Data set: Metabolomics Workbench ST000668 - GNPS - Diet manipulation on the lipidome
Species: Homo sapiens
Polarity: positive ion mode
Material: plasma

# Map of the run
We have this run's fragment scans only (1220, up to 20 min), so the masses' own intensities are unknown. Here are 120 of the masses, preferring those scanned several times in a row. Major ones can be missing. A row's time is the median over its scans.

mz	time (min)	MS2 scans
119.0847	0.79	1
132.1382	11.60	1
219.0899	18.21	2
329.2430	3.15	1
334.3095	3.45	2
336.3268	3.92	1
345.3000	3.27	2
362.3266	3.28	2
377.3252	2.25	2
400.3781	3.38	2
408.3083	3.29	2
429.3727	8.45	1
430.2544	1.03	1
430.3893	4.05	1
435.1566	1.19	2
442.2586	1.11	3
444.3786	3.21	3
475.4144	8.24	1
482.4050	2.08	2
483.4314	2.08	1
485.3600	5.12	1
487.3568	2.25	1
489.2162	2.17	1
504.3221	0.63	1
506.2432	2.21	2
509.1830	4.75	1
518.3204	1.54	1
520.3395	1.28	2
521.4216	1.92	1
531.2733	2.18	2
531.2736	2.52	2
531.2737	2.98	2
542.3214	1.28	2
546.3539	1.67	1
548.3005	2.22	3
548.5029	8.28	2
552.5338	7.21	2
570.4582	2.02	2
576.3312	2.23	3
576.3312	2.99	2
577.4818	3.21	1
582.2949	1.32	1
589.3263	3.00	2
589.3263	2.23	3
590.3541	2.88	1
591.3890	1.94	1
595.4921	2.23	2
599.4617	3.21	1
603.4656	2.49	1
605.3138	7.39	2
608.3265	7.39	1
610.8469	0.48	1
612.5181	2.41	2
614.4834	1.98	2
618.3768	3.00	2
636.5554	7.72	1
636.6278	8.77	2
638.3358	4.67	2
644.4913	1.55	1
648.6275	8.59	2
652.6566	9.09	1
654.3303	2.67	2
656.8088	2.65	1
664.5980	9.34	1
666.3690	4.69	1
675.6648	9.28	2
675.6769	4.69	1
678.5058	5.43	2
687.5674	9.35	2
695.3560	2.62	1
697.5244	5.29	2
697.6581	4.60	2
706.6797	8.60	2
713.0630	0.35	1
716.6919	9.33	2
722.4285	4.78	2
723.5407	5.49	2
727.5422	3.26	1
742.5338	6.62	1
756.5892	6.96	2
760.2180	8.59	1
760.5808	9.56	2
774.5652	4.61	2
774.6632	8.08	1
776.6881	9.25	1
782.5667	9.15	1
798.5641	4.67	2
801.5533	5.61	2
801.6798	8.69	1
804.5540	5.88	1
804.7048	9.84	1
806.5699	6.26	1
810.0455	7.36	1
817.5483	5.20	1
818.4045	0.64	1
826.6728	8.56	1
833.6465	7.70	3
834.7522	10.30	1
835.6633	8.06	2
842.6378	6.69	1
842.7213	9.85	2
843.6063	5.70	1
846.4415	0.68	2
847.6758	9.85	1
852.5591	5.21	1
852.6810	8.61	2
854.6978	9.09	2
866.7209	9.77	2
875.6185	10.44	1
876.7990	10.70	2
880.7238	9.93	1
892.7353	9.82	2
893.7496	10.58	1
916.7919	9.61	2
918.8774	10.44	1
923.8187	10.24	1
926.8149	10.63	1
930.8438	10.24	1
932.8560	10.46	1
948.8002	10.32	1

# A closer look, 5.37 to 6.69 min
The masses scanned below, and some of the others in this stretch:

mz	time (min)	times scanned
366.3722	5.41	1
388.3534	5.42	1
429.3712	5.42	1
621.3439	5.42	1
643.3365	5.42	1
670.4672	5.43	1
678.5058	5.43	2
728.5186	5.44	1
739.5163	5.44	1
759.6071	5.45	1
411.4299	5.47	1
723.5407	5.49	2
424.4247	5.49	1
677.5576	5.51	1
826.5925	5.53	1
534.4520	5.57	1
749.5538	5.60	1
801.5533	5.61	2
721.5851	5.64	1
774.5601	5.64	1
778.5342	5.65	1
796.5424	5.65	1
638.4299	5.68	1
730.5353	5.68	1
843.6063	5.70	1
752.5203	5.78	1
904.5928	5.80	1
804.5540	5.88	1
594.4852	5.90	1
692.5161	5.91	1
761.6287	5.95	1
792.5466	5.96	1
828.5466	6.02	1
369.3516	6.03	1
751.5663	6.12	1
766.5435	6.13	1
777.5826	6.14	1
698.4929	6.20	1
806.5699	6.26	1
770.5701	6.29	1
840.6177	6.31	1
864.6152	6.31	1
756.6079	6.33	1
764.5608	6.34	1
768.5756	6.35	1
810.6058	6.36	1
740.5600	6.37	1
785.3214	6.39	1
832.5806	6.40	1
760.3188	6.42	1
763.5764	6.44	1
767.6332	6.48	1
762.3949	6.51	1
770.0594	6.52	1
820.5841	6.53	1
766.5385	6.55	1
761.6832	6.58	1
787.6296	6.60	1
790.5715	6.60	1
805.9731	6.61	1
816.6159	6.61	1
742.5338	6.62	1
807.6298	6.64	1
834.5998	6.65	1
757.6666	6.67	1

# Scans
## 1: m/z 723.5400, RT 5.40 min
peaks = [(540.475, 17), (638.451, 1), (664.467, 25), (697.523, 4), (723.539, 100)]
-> Likely formula C39H77N2O6P ([M+Na]+, ion C39H77N2NaO6P+). Class: Sphingolipids.
Peak formulas, by exact mass:
  723.539 C39H77N2NaO6P+ (precursor)
  664.467 C36H68NNaO6P+ (loss of C3H9N)
  638.451 C34H66NNaO6P+ (loss of C5H11N)

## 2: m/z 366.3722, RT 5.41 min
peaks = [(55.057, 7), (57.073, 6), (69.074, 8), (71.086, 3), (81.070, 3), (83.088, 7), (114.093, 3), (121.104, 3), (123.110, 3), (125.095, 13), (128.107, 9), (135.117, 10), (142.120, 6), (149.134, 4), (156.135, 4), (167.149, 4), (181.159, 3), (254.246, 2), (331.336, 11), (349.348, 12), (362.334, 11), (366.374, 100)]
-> The ion is C24H48NO+. A better scan would help confirm this.

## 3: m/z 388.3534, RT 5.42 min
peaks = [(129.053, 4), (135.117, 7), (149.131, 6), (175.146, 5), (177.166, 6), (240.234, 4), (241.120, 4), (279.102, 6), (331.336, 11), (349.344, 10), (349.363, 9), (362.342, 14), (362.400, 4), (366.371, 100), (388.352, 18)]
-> The ion is C24H47NNaO+. This ion alone may not settle the call. Some main peaks are unassigned, so the spectrum may be mixed.

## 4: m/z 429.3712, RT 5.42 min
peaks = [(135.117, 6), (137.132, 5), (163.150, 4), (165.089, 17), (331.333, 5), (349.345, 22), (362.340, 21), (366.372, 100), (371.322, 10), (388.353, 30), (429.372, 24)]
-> The ion is C29H49O2+. A better scan would help confirm this. Some main peaks are unassigned, so the spectrum may be mixed.

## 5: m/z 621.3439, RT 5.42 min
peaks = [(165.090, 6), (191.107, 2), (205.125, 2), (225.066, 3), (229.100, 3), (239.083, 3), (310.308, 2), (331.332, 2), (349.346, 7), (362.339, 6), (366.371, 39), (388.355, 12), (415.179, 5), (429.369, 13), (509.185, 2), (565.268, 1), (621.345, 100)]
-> Reads as siloxane background ion. A better scan would help confirm this.

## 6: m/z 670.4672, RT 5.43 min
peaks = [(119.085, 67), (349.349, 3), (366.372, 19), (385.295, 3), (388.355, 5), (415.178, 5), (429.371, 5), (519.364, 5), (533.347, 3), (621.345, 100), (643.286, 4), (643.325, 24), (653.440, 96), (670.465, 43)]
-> Likely formula C40H60O7 ([M+NH4]+, ion C40H64NO7+). A better scan would help confirm this.
Chance of each structure for C40H60O7 [M+NH4]+:
  CCCCCCCCCCCCCCCCCC(=O)OCC(O)C1OC(c2ccc(C)cc2)OC2COC(c3ccc(C)cc3)OC21, p=0.27
  other, p=0.73
Peak formulas, by exact mass:
  670.465 C40H64NO7+ (precursor)
  653.440 C40H61O7+ (loss of NH3)
  519.364 C31H51O6+ (loss of C9H13NO)
  429.371 C29H49O2+
  366.372 C24H48NO+
  119.085 C9H11+

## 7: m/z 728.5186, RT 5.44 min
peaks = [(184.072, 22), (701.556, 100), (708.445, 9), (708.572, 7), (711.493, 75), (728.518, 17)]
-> Ion formula probably C40H75NO8P+. A better scan would help confirm this.

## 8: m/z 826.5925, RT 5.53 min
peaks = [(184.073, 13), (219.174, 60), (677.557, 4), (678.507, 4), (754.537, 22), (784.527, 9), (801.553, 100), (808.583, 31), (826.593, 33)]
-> Ion formula probably C46H85NO9P+. Class: Glycerophospholipids. This ion alone may not settle the call.
Peak formulas, by exact mass:
  826.593 C46H85NO9P+ (precursor)
  808.583 C46H83NO8P+ (loss of H2O)
  754.537 C42H77NO8P+ (loss of C4H8O)
  219.174 C15H23O+
  184.073 C5H15NO4P+

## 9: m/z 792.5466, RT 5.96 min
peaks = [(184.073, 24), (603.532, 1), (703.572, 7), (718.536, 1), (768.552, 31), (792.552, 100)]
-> Ion formula probably C45H79NO8P+. A better scan would help confirm this.

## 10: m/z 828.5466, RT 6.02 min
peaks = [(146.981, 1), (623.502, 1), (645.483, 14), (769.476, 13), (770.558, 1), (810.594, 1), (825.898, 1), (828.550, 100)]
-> Likely formula C46H80NO8P ([M+Na]+, ion C46H80NNaO8P+). Class: Glycerophospholipids.
Peak formulas, by exact mass:
  828.550 C46H80NNaO8P+ (precursor)
  769.476 C43H71NaO8P+ (loss of C3H9N)

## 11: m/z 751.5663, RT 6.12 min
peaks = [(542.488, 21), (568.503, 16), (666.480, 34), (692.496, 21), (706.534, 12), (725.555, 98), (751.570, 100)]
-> Tentatively the lipid SM 36:2;O2 (C41H81N2O6P, [M+Na]+). This ion alone may not settle the call.
Peak formulas, by exact mass:
  751.570 C41H81N2NaO6P+ (precursor)
  692.496 C38H72NNaO6P+ (loss of C3H9N)
  666.480 C36H70NNaO6P+ (loss of C5H11N)
  542.488 C34H65NNaO2+

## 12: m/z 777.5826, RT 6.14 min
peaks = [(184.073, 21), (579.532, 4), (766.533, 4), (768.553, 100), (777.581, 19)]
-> Ion formula probably C42H83NO9P+. What was isolated is the M+1 isotope of that ion.

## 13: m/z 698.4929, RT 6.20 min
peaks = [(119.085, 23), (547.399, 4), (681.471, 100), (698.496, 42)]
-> Ion formula probably C42H68NO7+.
Chance of each structure for C42H64O7 [M+NH4]+:
  CCCCCCCCCCCCCCCCCC(=O)OCC(O)C1OC(c2ccc(C)c(C)c2)OC2COC(c3ccc(C)c(C)c3)OC21, p=0.14
  other, p=0.86
Peak formulas, by exact mass:
  698.496 C42H68NO7+ (precursor)
  681.471 C42H65O7+ (loss of NH3)
  547.399 C33H55O6+ (loss of C9H13NO)
  119.085 C9H11+

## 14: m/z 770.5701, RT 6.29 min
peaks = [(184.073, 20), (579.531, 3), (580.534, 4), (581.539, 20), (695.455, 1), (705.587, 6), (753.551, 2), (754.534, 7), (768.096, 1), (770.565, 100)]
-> Ion formula probably C43H81NO8P+. A better scan would help confirm this.
Peak formulas, by exact mass:
  770.565 C43H81NO8P+ (precursor)
  754.534 C42H77NO8P+ (loss of CH4)
  579.531 C37H71O4+ (loss of C6H10NO4P)
  184.073 C5H15NO4P+

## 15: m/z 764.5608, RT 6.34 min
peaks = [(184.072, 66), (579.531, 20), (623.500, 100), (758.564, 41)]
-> ether phosphatidylcholine; PC O-36:6; C44H78NO7P; [M+H]+.
Peak formulas, by exact mass:
  579.531 C37H71O4+ (loss of C7H8NO3P)
  184.072 C5H15NO4P+

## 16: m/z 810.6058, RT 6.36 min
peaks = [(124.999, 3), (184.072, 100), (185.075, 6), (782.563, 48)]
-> Likely formula C46H84NO8P ([M+H]+, ion C46H85NO8P+). Class: Glycerophospholipids.
Peak formulas, by exact mass:
  782.563 C44H81NO8P+ (loss of C2H4)
  184.072 C5H15NO4P+

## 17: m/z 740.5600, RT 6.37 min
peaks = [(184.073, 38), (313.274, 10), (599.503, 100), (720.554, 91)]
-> Ion formula probably C42H79NO7P+.
Peak formulas, by exact mass:
  599.503 C39H67O4+
  313.274 C19H37O3+
  184.073 C5H15NO4P+

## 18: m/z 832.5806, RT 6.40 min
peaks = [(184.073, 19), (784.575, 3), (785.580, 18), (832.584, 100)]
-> The ion is C46H84NNaO8P+. This ion alone may not settle the call.

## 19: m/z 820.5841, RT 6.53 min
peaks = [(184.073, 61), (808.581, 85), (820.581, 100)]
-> Likely formula C47H82NO8P ([M+H]+, ion C47H83NO8P+). Class: Glycerophospholipids.
Peak formulas, by exact mass:
  820.581 C47H83NO8P+ (precursor)
  184.073 C5H15NO4P+

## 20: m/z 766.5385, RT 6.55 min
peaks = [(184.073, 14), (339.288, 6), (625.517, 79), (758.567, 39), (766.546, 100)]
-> Formula only (level 4): ion C43H77NO8P+; adduct uncertain.
Peak formulas, by exact mass:
  766.546 C43H77NO8P+ (precursor)
  339.288 C21H39O3+
  184.073 C5H15NO4P+

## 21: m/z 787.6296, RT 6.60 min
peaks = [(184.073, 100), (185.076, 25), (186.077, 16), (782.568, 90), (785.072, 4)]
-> Ion formula probably C44H88N2O7P+.

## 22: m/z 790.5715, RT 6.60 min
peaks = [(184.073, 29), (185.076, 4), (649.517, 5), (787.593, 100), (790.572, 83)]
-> The ion is C46H81NO7P+.

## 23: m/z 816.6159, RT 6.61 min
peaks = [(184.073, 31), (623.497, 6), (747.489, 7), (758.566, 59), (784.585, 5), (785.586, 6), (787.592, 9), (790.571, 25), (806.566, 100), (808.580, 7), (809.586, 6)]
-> Ion formula probably C45H87NO9P+. A better scan would help confirm this.

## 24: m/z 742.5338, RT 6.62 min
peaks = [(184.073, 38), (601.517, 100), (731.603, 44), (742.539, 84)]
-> Ion formula probably C41H77NO8P+. Class: Glycerophospholipids.
Peak formulas, by exact mass:
  742.539 C41H77NO8P+ (precursor)
  601.517 C39H69O4+ (loss of C2H8NO4P)
  184.073 C5H15NO4P+

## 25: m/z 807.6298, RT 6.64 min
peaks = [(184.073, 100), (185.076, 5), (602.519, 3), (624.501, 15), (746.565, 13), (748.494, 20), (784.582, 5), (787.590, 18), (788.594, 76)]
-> Likely formula C47H87N2O6P ([M+H]+, ion C47H88N2O6P+). A better scan would help confirm this.
Peak formulas, by exact mass:
  746.565 C45H79O6P+•
  624.501 C36H69N2O4P+•
  184.073 C5H15NO4P+

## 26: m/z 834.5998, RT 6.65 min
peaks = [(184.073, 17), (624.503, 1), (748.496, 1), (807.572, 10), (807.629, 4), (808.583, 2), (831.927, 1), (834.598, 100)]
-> Lipid: PC 40:6 (C48H84NO8P, [M+H]+).
Peak formulas, by exact mass:
  834.598 C48H85NO8P+ (precursor)
  808.583 C46H83NO8P+ (loss of C2H2)
  807.572 C46H82NO8P+•
  748.496 C42H71NO8P+ (loss of C6H14)
  184.073 C5H15NO4P+

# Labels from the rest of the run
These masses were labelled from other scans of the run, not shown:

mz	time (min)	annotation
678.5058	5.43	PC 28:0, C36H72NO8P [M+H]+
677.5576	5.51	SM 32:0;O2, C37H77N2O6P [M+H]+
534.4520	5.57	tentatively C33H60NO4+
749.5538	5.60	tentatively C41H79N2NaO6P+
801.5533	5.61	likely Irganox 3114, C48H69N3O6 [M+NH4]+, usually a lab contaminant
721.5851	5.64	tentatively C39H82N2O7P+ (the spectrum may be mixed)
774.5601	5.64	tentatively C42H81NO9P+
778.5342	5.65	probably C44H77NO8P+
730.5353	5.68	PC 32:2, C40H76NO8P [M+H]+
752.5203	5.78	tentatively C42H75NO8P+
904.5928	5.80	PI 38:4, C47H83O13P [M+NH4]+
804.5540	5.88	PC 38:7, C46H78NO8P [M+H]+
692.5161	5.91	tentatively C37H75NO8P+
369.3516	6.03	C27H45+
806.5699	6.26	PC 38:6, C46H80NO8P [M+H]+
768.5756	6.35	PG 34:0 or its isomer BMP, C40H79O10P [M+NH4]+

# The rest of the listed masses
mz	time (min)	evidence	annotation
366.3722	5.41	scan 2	probably C24H48NO+
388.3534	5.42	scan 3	probably C24H47NNaO+ (the spectrum may be mixed)
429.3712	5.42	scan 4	probably C29H49O2+ (the spectrum may be mixed)
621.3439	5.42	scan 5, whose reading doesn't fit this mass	unknown
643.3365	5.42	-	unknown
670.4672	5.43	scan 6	probably C40H60O7 [M+NH4]+
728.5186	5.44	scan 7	tentatively C40H75NO8P+
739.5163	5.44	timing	probably [M+K]+ of the molecule that gives 723.5407 (C39H77N2O6P)
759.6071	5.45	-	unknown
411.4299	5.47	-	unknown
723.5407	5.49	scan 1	probably C39H77N2O6P [M+Na]+
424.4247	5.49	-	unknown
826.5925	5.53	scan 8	tentatively C46H85NO9P+
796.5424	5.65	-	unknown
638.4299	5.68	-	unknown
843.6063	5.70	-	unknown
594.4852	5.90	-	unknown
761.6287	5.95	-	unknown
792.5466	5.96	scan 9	tentatively C45H79NO8P+
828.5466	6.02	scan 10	probably C46H80NO8P [M+Na]+
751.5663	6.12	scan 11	tentatively SM 36:2;O2, C41H81N2O6P [M+Na]+
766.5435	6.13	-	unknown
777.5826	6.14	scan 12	perhaps an isotope peak of C42H83NO9P+
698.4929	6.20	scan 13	tentatively C42H68NO7+
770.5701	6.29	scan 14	tentatively C43H81NO8P+
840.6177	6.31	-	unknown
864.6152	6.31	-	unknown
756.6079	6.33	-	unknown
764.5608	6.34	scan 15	PC O-36:6, C44H78NO7P [M+H]+
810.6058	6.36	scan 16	probably C46H84NO8P [M+H]+
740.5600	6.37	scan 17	tentatively C42H79NO7P+
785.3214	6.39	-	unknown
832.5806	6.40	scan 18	probably C46H84NNaO8P+
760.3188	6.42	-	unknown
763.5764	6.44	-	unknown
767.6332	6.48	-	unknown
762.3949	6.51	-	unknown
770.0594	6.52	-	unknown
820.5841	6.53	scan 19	probably C47H82NO8P [M+H]+
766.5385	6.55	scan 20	C43H77NO8P+
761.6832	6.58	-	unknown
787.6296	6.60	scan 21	tentatively C44H88N2O7P+
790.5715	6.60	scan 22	probably C46H81NO7P+
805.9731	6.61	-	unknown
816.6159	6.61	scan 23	tentatively C45H87NO9P+
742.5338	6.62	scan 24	tentatively C41H77NO8P+
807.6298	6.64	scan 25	probably C47H87N2O6P [M+H]+
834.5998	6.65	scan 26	PC 40:6, C48H84NO8P [M+H]+
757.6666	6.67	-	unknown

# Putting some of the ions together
- At 5.49 min, 2 masses probably come from one molecule, C39H77N2O6P: 723.5407 [M+Na]+ and 739.5163 [M+K]+.